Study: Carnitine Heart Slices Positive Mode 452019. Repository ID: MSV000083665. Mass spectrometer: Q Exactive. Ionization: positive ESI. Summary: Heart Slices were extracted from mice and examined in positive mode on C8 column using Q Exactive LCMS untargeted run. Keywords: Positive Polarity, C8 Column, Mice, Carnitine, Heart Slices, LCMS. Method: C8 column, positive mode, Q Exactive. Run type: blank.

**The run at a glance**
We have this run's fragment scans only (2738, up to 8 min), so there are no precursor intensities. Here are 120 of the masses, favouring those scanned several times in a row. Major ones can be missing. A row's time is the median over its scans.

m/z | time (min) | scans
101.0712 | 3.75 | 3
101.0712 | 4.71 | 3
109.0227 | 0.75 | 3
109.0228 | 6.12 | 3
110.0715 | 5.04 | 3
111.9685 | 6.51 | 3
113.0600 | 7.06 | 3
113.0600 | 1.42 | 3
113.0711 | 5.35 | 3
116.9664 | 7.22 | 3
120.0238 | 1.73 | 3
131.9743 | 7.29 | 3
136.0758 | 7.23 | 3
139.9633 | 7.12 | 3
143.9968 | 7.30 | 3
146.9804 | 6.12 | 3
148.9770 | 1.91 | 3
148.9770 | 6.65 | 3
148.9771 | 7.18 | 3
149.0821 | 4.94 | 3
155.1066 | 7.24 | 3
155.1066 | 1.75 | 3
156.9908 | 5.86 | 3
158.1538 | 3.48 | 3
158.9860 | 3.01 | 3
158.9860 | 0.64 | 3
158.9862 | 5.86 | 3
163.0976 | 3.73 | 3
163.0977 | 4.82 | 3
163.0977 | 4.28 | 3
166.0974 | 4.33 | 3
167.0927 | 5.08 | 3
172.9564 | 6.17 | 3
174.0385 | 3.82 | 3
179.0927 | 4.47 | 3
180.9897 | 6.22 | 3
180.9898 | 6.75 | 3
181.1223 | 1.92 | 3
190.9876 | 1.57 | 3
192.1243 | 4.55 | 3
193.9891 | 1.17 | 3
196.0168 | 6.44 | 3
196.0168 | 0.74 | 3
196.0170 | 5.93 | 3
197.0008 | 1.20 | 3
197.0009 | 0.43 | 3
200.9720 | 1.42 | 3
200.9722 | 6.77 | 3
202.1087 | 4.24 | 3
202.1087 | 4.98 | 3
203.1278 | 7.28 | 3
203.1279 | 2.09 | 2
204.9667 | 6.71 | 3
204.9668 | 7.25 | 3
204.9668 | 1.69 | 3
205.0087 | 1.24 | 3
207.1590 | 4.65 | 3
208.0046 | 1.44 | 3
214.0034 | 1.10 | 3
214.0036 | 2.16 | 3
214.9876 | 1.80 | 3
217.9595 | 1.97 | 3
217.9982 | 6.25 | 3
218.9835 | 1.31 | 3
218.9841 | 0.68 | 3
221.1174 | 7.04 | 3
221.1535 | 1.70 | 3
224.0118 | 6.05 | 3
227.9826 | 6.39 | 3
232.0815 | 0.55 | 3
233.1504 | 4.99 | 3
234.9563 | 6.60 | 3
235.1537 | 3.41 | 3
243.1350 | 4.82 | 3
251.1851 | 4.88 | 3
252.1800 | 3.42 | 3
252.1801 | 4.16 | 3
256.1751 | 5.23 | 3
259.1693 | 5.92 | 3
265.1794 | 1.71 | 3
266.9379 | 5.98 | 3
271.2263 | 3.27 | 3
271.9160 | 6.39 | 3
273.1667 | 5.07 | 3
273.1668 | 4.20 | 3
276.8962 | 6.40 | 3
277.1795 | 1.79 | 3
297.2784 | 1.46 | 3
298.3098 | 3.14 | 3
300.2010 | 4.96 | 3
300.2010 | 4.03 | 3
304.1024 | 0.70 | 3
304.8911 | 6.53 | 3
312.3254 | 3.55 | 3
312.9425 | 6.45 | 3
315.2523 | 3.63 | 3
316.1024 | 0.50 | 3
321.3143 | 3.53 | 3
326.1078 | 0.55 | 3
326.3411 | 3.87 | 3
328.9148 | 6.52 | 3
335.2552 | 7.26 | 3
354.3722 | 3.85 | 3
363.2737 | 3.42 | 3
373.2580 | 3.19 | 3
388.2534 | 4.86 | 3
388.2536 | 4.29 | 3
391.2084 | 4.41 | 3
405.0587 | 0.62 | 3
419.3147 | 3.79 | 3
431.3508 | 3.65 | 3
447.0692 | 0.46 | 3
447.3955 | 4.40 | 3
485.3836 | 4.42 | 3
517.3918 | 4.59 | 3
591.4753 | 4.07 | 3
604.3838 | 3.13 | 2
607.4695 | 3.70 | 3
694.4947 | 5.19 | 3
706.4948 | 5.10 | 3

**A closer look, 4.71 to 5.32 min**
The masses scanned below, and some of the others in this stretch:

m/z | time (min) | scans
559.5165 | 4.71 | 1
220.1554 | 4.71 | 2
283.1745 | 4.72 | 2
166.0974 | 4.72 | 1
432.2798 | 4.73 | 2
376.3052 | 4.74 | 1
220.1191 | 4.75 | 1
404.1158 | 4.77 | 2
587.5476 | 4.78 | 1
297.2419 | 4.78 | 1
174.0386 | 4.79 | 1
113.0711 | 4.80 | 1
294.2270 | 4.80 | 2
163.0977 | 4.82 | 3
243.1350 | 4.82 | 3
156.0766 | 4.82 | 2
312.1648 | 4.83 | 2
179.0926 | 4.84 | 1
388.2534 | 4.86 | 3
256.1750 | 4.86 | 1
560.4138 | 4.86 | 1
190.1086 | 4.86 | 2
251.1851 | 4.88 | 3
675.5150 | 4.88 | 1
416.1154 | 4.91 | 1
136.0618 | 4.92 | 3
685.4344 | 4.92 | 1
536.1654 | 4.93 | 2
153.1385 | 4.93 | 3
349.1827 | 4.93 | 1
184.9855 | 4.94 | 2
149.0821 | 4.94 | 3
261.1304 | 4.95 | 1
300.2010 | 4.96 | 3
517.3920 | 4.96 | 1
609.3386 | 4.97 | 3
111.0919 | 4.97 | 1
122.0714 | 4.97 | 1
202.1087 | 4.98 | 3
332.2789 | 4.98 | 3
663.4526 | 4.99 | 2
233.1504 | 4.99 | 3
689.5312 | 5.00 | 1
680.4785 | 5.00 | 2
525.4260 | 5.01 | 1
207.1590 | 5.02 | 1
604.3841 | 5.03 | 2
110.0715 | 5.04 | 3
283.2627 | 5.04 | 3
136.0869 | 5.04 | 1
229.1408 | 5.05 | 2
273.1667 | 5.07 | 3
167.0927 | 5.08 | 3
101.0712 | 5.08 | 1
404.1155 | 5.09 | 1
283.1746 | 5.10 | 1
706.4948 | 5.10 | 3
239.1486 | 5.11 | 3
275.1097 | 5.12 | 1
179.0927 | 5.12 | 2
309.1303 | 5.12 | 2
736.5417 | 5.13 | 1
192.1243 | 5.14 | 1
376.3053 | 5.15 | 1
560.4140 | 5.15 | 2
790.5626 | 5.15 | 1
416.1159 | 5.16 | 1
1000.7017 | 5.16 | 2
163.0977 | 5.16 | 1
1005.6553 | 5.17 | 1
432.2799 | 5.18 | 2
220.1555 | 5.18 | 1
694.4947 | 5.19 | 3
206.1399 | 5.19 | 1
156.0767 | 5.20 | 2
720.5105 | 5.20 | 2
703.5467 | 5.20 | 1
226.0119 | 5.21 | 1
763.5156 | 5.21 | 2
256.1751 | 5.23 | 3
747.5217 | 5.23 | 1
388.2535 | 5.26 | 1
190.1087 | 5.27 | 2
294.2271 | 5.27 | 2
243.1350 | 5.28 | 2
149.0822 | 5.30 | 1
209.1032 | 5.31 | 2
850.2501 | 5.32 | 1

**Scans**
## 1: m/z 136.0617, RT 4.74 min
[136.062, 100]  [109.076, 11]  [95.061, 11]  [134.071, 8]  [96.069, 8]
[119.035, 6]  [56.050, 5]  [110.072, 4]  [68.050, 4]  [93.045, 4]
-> Composition C5H6N5+; not identified further.

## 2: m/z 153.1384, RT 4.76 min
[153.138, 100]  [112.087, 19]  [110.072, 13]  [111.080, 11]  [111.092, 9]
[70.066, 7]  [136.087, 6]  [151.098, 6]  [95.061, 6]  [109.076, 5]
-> Composition C9H17N2+; not identified further.

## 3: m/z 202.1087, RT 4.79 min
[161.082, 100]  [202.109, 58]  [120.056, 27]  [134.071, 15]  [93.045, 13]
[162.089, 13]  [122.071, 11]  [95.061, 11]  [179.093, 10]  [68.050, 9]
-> Composition C10H12N5+; not identified further. Estimated probability 0.99.
Assigned peaks: m/z 68.050 C4H6N+; m/z 93.045 C5H5N2+; m/z 95.061 C5H7N2+; m/z 120.056 C6H6N3+ loss of C4H6N2; m/z 122.071 C6H8N3+ loss of C4H4N2; m/z 134.071 C7H8N3+ loss of C3H4N2; m/z 161.082 C8H9N4+ loss of C2H3N; m/z 202.109 C10H12N5+ (precursor)

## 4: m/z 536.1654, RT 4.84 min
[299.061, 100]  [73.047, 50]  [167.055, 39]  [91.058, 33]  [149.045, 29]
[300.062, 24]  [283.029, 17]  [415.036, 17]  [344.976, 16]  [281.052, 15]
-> Small ions: 149.045 C5H9O5+.

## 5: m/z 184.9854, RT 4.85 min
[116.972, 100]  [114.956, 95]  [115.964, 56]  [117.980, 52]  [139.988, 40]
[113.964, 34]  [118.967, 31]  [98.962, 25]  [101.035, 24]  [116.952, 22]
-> Reads as inorganic or metal-containing ion. Estimated probability 0.80.

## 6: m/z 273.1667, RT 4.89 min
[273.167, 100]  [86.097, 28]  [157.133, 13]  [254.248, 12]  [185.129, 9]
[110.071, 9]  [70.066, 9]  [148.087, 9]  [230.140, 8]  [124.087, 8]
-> Small ions: 148.087 C8H10N3+, 124.087 C6H10N3+, 110.071 C5H8N3+, 70.066 C4H8N+. Commonly read as 110.071 (histidine immonium), 70.066 (proline immonium), though other structures fit.

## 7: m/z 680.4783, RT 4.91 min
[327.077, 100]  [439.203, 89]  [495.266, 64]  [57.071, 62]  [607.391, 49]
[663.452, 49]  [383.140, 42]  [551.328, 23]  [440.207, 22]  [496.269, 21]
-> [M+NH4]+ of C42H63O4P, probably Tris(2,4-di-tert-butylphenyl)phosphate, CC(C)(C)c1ccc(OP(=O)(Oc2ccc(C(C)(C)C)cc2C(C)(C)C)Oc2ccc(C(C)(C)C)cc2C(C)(C)C)c(C(C)(C)C)c1. Estimated probability 0.70.
Chance of each structure for C42H63O4P [M+NH4]+: Tris(2,4-di-tert-butylphenyl)phosphate, CC(C)(C)c1ccc(OP(=O)(Oc2ccc(C(C)(C)C)cc2C(C)(C)C)Oc2ccc(C(C)(C)C)cc2C(C)(C)C)c(C(C)(C)C)c1 (0.70); none of these (0.30)
Assigned peaks: m/z 57.071 C4H9+ (*C(C)(C)C); m/z 327.077 C18H16O4P+; m/z 383.140 C22H24O4P+; m/z 439.203 C26H32O4P+; m/z 495.266 C30H40O4P+; m/z 551.328 C34H48O4P+; m/z 607.391 C38H56O4P+ loss of C4H11N

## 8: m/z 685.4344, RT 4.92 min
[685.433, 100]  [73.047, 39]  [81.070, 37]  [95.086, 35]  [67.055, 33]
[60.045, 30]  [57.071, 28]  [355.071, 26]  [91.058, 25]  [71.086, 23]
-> Appears at about the same time as scan 7, and together they fit one molecule, C42H63O4P, as [M+NH4]+ there and [M+Na]+ here. From this scan alone: Reads as siloxane background ion. A better scan would help confirm this. Estimated probability 0.93.

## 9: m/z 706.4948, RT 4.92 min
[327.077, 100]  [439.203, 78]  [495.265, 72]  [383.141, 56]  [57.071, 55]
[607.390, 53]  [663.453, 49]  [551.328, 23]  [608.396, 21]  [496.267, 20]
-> Small ions: 57.071 C4H9+.

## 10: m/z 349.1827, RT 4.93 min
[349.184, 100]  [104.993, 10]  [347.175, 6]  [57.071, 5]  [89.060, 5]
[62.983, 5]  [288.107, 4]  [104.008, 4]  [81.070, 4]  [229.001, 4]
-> Small ions: 89.060 C4H9O2+, 81.070 C6H9+, 57.071 C4H9+. Commonly read as 89.060 (polyethylene glycol unit), though other structures fit.

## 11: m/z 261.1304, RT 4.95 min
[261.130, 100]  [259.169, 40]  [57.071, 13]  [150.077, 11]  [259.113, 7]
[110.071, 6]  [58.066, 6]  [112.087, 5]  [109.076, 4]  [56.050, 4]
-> Ion formula probably C10H22NaO6+. This ion alone may not settle the call.

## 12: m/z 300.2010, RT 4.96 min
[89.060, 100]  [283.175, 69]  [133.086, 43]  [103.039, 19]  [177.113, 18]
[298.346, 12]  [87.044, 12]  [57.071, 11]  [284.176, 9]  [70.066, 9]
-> [M+NH4]+ of C12H26O7; probably Hexaethylene glycol, OCCOCCOCCOCCOCCOCCO or a near isomer. Estimated probability 0.78.
Chance of each structure for C12H26O7 [M+NH4]+: Hexaethylene glycol, OCCOCCOCCOCCOCCOCCO (0.46); none of these (0.54)
Assigned peaks: m/z 57.071 C4H9+; m/z 87.044 C4H7O2+; m/z 89.060 C4H9O2+; m/z 103.039 C4H7O3+; m/z 133.086 C6H13O3+; m/z 283.175 C12H27O7+ loss of NH3

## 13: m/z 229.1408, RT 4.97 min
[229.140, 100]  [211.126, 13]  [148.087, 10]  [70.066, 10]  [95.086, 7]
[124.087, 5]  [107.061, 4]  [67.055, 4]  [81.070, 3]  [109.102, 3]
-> Small ions: 148.087 C8H10N3+, 124.087 C6H10N3+, 107.061 C6H7N2+.

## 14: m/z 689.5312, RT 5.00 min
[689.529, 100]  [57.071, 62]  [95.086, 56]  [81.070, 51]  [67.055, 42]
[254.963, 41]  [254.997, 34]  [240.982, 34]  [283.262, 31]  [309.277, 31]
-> Small ions: 95.086 C7H11+, 81.070 C6H9+, 67.055 C5H7+, 57.071 C4H9+.

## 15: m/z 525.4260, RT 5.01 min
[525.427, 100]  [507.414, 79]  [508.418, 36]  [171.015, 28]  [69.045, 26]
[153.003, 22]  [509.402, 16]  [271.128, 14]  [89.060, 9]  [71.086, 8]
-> Small ions: 89.060 C4H9O2+, 71.086 C5H11+, 69.045 C3H5N2+.

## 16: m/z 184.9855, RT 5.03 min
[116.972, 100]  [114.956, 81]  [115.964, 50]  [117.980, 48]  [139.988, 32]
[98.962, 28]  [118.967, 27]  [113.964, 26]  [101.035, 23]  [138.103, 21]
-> Reads as inorganic or metal-containing ion. Estimated probability 0.80.

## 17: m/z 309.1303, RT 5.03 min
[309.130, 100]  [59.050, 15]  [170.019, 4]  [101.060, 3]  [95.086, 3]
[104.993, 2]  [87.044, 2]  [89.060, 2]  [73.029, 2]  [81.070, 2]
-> Ion formula probably C14H22NaO6+. Estimated probability 0.59.
Assigned peaks: m/z 59.050 C3H7O+; m/z 73.029 C3H5O2+; m/z 81.070 C6H9+; m/z 87.044 C4H7O2+; m/z 89.060 C4H9O2+; m/z 95.086 C7H11+; m/z 101.060 C5H9O2+; m/z 309.130 C14H22NaO6+ (precursor)

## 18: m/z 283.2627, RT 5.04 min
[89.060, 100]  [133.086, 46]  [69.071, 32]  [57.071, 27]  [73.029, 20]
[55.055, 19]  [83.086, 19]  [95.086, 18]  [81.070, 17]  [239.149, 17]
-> Likely formula C18H34O2 ([M+H]+, ion C18H35O2+). Estimated probability 0.88.
Assigned peaks: m/z 55.055 C4H7+; m/z 57.071 C4H9+; m/z 69.071 C5H9+; m/z 73.029 C3H5O2+; m/z 81.070 C6H9+; m/z 83.086 C6H11+; m/z 95.086 C7H11+

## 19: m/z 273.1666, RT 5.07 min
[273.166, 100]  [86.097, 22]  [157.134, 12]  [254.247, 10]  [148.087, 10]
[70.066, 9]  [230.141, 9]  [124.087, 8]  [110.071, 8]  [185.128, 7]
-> Small ions: 124.087 C6H10N3+, 110.071 C5H8N3+, 70.066 C4H8N+. Commonly read as 110.071 (histidine immonium), 70.066 (proline immonium), though other structures fit.

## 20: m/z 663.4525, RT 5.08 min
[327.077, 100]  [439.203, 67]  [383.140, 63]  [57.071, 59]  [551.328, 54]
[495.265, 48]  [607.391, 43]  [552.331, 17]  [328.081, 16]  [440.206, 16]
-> Appears at about the same time as scan 7, and together they fit one molecule, C42H63O4P, as [M+NH4]+ there and [M+H]+ here. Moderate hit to Tris(2,4-di-tert-butylphenyl)phosphate, CC(C)(C)c1ccc(OP(=O)(Oc2ccc(C(C)(C)C)cc2C(C)(C)C)Oc2ccc(C(C)(C)C)cc2C(C)(C)C)c(C(C)(C)C)c1; C42H63O4P as [M+H]+. The formula is firmer than the structure.
Assigned peaks: m/z 327.077 C18H16O4P+; m/z 383.140 C22H24O4P+; m/z 439.203 C26H32O4P+; m/z 495.265 C30H40O4P+; m/z 551.328 C34H48O4P+; m/z 607.391 C38H56O4P+ loss of C4H8

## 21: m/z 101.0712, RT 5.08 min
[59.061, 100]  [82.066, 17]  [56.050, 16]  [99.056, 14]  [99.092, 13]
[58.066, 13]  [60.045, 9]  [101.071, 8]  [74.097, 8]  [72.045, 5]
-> Likely formula C4H8N2O ([M+H]+, ion C4H9N2O+). Estimated probability 0.82.
Assigned peaks: m/z 56.050 C3H6N+ loss of CH3NO; m/z 58.066 C3H8N+ loss of HNCO; m/z 59.061 C2H7N2+ loss of C2H2O; m/z 60.045 C2H6NO+ loss of C2H3N; m/z 72.045 C3H6NO+ loss of CH3N; m/z 101.071 C4H9N2O+ (precursor)

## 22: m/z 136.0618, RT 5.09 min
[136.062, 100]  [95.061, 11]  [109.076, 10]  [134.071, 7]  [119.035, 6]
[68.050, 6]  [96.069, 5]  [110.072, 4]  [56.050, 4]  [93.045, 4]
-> Composition C5H6N5+; not identified further.

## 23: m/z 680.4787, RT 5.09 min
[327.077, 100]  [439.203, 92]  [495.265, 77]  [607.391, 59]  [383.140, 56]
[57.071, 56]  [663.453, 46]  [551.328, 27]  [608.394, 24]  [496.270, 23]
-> [M+NH4]+ of C42H63O4P, probably Tris(2,4-di-tert-butylphenyl)phosphate, CC(C)(C)c1ccc(OP(=O)(Oc2ccc(C(C)(C)C)cc2C(C)(C)C)Oc2ccc(C(C)(C)C)cc2C(C)(C)C)c(C(C)(C)C)c1. Estimated probability 0.72.
Chance of each structure for C42H63O4P [M+NH4]+: Tris(2,4-di-tert-butylphenyl)phosphate, CC(C)(C)c1ccc(OP(=O)(Oc2ccc(C(C)(C)C)cc2C(C)(C)C)Oc2ccc(C(C)(C)C)cc2C(C)(C)C)c(C(C)(C)C)c1 (0.72); none of these (0.28)
Assigned peaks: m/z 57.071 C4H9+ (*C(C)(C)C); m/z 327.077 C18H16O4P+; m/z 383.140 C22H24O4P+; m/z 439.203 C26H32O4P+; m/z 495.265 C30H40O4P+; m/z 551.328 C34H48O4P+; m/z 607.391 C38H56O4P+ loss of C4H11N; m/z 663.453 C42H64O4P+ loss of NH3

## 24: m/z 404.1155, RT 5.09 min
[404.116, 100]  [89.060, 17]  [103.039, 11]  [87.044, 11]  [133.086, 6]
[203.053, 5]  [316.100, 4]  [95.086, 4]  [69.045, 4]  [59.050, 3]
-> Small ions: 133.086 C6H13O3+, 103.039 C4H7O3+, 95.086 C7H11+, 89.060 C4H9O2+, 87.044 C4H7O2+, 69.045 C3H5N2+, 59.050 C3H7O+. Commonly read as 133.086 (polyethylene glycol unit), 89.060 (polyethylene glycol unit), though other structures fit.

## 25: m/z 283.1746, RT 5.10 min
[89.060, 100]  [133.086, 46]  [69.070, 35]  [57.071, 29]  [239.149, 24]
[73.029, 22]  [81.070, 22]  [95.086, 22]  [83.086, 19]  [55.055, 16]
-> [M+H]+ of C12H26O7; probably Hexaethylene glycol, OCCOCCOCCOCCOCCOCCO or a near isomer. Estimated probability 0.89.
Chance of each structure for C12H26O7 [M+H]+: Hexaethylene glycol, OCCOCCOCCOCCOCCOCCO (0.45); none of these (0.55)
Assigned peaks: m/z 55.055 C4H7+; m/z 57.071 C4H9+; m/z 69.070 C5H9+; m/z 73.029 C3H5O2+; m/z 81.070 C6H9+; m/z 83.086 C6H11+; m/z 89.060 C4H9O2+; m/z 95.086 C7H11+; m/z 133.086 C6H13O3+; m/z 239.149 C10H23O6+ loss of C2H4O

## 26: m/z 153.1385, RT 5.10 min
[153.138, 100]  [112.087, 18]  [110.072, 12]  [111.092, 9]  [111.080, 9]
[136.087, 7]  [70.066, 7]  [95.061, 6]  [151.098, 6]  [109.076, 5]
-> Composition C9H17N2+; not identified further.

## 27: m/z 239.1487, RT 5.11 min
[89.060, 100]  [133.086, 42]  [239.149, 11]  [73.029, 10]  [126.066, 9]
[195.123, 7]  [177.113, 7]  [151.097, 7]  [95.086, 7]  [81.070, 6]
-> [M+H]+ of C10H22O6, probably pentaethylene glycol, OCCOCCOCCOCCOCCO. Estimated probability 0.76.
Chance of each structure for C10H22O6 [M+H]+: pentaethylene glycol, OCCOCCOCCOCCOCCO (0.76); none of these (0.24)
Assigned peaks: m/z 73.029 C3H5O2+; m/z 81.070 C6H9+; m/z 89.060 C4H9O2+ (*CCOCCO); m/z 95.086 C7H11+; m/z 133.086 C6H13O3+ (*CCOCCOCCO); m/z 151.097 C6H15O4+ (*OCCOCCOCCO); m/z 177.113 C8H17O4+ (*CCOCCOCCOCCO); m/z 195.123 C8H19O5+ loss of C2H4O; m/z 239.149 C10H23O6+ (precursor)

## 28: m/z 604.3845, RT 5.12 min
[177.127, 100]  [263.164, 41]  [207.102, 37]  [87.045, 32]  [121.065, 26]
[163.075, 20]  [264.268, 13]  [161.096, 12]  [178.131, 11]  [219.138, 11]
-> Tentatively Cc1cc(CCC(=O)OCCOCCOCCOC(=O)CCc2cc(C)c(O)c(C(C)(C)C)c2)cc(C(C)(C)C)c1O (C34H50O8, [M+NH4]+). Estimated probability 0.58.
Chance of each structure for C34H50O8 [M+NH4]+: Cc1cc(CCC(=O)OCCOCCOCCOC(=O)CCc2cc(C)c(O)c(C(C)(C)C)c2)cc(C(C)(C)C)c1O (0.58); none of these (0.42)
Assigned peaks: m/z 87.045 C4H7O2+; m/z 121.065 C8H9O+; m/z 161.096 C11H13O+; m/z 163.075 C10H11O2+; m/z 177.127 C12H17O+; m/z 207.102 C12H15O3+; m/z 219.138 C14H19O2+; m/z 263.164 C16H23O3+; m/z 264.268 C18H34N+

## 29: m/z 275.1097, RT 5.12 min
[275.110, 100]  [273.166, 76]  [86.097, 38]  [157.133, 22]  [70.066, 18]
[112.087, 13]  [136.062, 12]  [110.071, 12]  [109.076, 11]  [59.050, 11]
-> Small ions: 136.062 C5H6N5+, 112.087 C5H10N3+, 110.071 C5H8N3+, 70.066 C4H8N+, 59.050 C3H7O+. Commonly read as 136.062 (protonated adenine), 110.071 (histidine immonium), 70.066 (proline immonium), though other structures fit.

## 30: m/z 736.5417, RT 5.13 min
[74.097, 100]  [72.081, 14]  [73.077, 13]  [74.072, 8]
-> Small ions: 74.097 C4H12N+, 74.072 C2H8N3+, 73.077 C3H9N2+, 72.081 C4H10N+.

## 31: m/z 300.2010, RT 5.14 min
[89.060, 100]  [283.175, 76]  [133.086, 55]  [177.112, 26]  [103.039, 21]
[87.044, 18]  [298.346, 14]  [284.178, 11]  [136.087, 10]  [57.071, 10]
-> [M+NH4]+ of C12H26O7; probably Hexaethylene glycol, OCCOCCOCCOCCOCCOCCO or a near isomer. Estimated probability 0.75.
Chance of each structure for C12H26O7 [M+NH4]+: Hexaethylene glycol, OCCOCCOCCOCCOCCOCCO (0.42); none of these (0.58)
Assigned peaks: m/z 57.071 C4H9+; m/z 87.044 C4H7O2+; m/z 89.060 C4H9O2+; m/z 103.039 C4H7O3+; m/z 133.086 C6H13O3+; m/z 283.175 C12H27O7+ loss of NH3

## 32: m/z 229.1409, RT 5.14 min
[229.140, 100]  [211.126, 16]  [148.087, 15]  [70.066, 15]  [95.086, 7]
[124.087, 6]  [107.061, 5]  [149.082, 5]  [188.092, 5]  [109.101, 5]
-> Small ions: 148.087 C8H10N3+, 124.087 C6H10N3+, 107.061 C6H7N2+.

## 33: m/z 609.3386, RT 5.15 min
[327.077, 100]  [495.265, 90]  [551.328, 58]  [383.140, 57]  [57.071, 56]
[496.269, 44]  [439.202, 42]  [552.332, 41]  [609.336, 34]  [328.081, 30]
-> Composition C34H50NaO8+; not identified further. This ion alone may not settle the call. Some main peaks are unassigned, so the spectrum may be mixed.

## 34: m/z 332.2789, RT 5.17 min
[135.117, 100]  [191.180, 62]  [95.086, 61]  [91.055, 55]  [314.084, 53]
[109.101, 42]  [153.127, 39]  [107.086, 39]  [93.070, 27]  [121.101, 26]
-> Likely formula C18H34O4 ([M+NH4]+, ion C18H38NO4+). Estimated probability 0.84.
Chance of each structure for C18H34O4 [M+NH4]+: CC(C)CC(C)(C#CC(C)(CC(C)C)OCCO)OCCO (0.23); none of these (0.77)
Assigned peaks: m/z 91.055 C7H7+; m/z 93.070 C7H9+; m/z 95.086 C7H11+; m/z 107.086 C8H11+; m/z 109.101 C8H13+; m/z 121.101 C9H13+; m/z 135.117 C10H15+; m/z 153.127 C10H17O+

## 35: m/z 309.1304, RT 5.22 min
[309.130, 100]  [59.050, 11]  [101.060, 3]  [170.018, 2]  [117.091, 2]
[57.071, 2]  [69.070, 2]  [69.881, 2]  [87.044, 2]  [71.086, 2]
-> Tentatively C=C(C)C(=O)OCCOCCOCCOC(=O)C(=C)C (C14H22O6, [M+Na]+). This ion alone may not settle the call. Estimated probability 0.53.
Assigned peaks: m/z 57.071 C4H9+; m/z 59.050 C3H7O+; m/z 69.070 C5H9+; m/z 71.086 C5H11+; m/z 87.044 C4H7O2+; m/z 101.060 C5H9O2+; m/z 117.091 C6H13O2+; m/z 309.130 C14H22NaO6+ (precursor)

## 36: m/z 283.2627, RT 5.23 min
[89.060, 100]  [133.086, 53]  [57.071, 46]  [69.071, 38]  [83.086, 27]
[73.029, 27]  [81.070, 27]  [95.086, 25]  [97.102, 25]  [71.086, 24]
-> Small ions: 97.102 C7H13+, 95.086 C7H11+, 89.060 C4H9O2+, 83.086 C6H11+, 81.070 C6H9+, 73.029 C3H5O2+, 71.086 C5H11+, 69.071 C5H9+. Commonly read as 89.060 (polyethylene glycol unit), though other structures fit.

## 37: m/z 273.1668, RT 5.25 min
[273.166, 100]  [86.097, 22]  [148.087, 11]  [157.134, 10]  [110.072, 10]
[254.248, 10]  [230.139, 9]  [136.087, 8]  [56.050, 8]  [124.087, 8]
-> Small ions: 148.087 C8H10N3+, 136.087 C7H10N3+, 124.087 C6H10N3+, 56.050 C3H6N+.

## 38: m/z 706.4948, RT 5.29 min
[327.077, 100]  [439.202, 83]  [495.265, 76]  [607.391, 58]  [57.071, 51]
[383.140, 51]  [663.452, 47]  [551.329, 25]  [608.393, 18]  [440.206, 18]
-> Small ions: 57.071 C4H9+.

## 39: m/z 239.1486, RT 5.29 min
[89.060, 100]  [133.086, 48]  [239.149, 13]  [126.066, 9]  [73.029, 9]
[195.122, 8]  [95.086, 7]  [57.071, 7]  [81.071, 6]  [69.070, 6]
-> [M+H]+ of C10H22O6, probably pentaethylene glycol, OCCOCCOCCOCCOCCO. Estimated probability 0.84. Likely class: Organooxygen compounds.
Chance of each structure for C10H22O6 [M+H]+: pentaethylene glycol, OCCOCCOCCOCCOCCO (0.84); none of these (0.16)
Assigned peaks: m/z 57.071 C4H9+; m/z 69.070 C5H9+; m/z 73.029 C3H5O2+; m/z 81.071 C6H9+; m/z 89.060 C4H9O2+ (*CCOCCO); m/z 95.086 C7H11+; m/z 133.086 C6H13O3+ (*CCOCCOCCO); m/z 195.122 C8H19O5+ loss of C2H4O; m/z 239.149 C10H23O6+ (precursor)

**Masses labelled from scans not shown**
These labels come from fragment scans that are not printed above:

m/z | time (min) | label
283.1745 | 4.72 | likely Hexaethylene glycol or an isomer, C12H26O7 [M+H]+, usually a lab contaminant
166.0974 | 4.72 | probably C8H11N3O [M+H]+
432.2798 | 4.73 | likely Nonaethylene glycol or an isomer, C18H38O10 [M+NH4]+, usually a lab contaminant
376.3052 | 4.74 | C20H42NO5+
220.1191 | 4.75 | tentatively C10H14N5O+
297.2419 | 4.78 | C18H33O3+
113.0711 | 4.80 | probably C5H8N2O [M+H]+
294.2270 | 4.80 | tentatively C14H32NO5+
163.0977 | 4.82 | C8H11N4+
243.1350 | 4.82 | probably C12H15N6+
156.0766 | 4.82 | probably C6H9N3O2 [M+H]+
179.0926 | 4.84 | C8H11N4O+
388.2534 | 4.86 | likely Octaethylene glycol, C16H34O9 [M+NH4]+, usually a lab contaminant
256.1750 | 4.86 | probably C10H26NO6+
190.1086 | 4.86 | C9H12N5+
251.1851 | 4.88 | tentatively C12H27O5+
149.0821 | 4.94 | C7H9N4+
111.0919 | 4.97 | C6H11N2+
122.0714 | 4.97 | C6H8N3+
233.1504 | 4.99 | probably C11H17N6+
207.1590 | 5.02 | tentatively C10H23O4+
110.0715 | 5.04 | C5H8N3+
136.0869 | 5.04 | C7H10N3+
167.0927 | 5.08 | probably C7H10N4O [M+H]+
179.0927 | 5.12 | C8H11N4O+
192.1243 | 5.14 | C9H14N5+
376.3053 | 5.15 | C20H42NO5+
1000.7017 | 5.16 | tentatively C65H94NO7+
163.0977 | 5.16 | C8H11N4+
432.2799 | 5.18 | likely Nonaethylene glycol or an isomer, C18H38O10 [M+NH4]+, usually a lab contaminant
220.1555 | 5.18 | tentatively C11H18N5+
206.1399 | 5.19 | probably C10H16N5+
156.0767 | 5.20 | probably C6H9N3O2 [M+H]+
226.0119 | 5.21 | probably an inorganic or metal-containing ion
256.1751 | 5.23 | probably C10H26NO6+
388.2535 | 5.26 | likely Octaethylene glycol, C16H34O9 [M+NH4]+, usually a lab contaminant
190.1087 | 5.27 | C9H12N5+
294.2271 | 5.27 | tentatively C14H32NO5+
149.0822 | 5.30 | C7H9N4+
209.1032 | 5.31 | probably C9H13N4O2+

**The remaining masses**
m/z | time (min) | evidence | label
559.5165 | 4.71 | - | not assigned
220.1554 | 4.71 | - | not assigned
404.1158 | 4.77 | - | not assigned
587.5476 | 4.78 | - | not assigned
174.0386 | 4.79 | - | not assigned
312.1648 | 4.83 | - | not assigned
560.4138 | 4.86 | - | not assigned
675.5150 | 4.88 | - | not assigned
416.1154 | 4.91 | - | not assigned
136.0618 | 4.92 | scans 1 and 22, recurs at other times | probably C5H6N5+ (perhaps background, or a peak's tail)
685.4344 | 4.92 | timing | probably [M+Na]+ of the molecule that gives 680.4785 (likely Tris(2,4-di-tert-butylphenyl)phosphate), usually a lab contaminant
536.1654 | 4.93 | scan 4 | not assigned
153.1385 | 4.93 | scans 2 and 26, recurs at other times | probably C9H17N2+ (perhaps background, or a peak's tail)
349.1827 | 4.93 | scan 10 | not assigned
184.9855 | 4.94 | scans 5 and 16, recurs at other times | probably an inorganic or metal-containing ion (perhaps background, or a peak's tail)
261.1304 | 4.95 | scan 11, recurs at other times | tentatively C10H22NaO6+ (perhaps background, or a peak's tail)
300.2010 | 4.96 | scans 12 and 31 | likely Hexaethylene glycol or an isomer, C12H26O7 [M+NH4]+, usually a lab contaminant
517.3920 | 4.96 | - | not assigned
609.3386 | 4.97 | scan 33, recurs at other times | probably C34H50NaO8+ (the spectrum may be mixed) (perhaps background, or a peak's tail)
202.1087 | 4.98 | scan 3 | C10H12N5+
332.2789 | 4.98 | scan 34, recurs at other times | probably C18H34O4 [M+NH4]+ (perhaps background, or a peak's tail)
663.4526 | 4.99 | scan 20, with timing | probably [M+H]+ of the molecule that gives 680.4785 (likely Tris(2,4-di-tert-butylphenyl)phosphate), usually a lab contaminant
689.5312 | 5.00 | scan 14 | not assigned
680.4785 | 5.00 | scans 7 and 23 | likely Tris(2,4-di-tert-butylphenyl)phosphate, C42H63O4P [M+NH4]+, usually a lab contaminant
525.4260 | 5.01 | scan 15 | not assigned
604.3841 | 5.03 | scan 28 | tentatively Cc1cc(CCC(=O)OCCOCCOCCOC(=O)CCc2cc(C)c(O)c(C(C)(C)C)c2)cc(C(C)(C)C)c1O, C34H50O8 [M+NH4]+, usually a lab contaminant
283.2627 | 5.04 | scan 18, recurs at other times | probably C18H34O2 [M+H]+ (perhaps background, or a peak's tail)
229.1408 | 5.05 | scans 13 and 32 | not assigned
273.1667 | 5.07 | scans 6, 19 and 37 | not assigned
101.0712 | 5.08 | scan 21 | probably C4H8N2O [M+H]+
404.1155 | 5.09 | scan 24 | not assigned
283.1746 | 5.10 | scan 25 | likely Hexaethylene glycol or an isomer, C12H26O7 [M+H]+, usually a lab contaminant
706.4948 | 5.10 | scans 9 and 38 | not assigned
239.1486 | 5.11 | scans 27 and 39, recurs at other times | likely pentaethylene glycol, C10H22O6 [M+H]+, usually a lab contaminant (perhaps background, or a peak's tail)
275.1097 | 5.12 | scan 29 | not assigned
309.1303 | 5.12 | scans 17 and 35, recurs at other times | tentatively C=C(C)C(=O)OCCOCCOCCOC(=O)C(=C)C, C14H22O6 [M+Na]+, usually a lab contaminant (perhaps background, or a peak's tail)
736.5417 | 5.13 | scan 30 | not assigned
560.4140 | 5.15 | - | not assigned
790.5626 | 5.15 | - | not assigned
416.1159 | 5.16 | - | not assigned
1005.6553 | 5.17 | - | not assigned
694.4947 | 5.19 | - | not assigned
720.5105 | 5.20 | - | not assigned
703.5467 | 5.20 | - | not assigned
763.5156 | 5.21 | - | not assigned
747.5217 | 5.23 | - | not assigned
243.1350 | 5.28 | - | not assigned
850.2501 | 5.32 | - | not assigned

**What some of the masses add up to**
- At 5.00 min, 3 masses probably come from one molecule, likely Tris(2,4-di-tert-butylphenyl)phosphate (C42H63O4P), usually a lab contaminant: 680.4785 [M+NH4]+, 663.4526 [M+H]+ and 685.4344 [M+Na]+.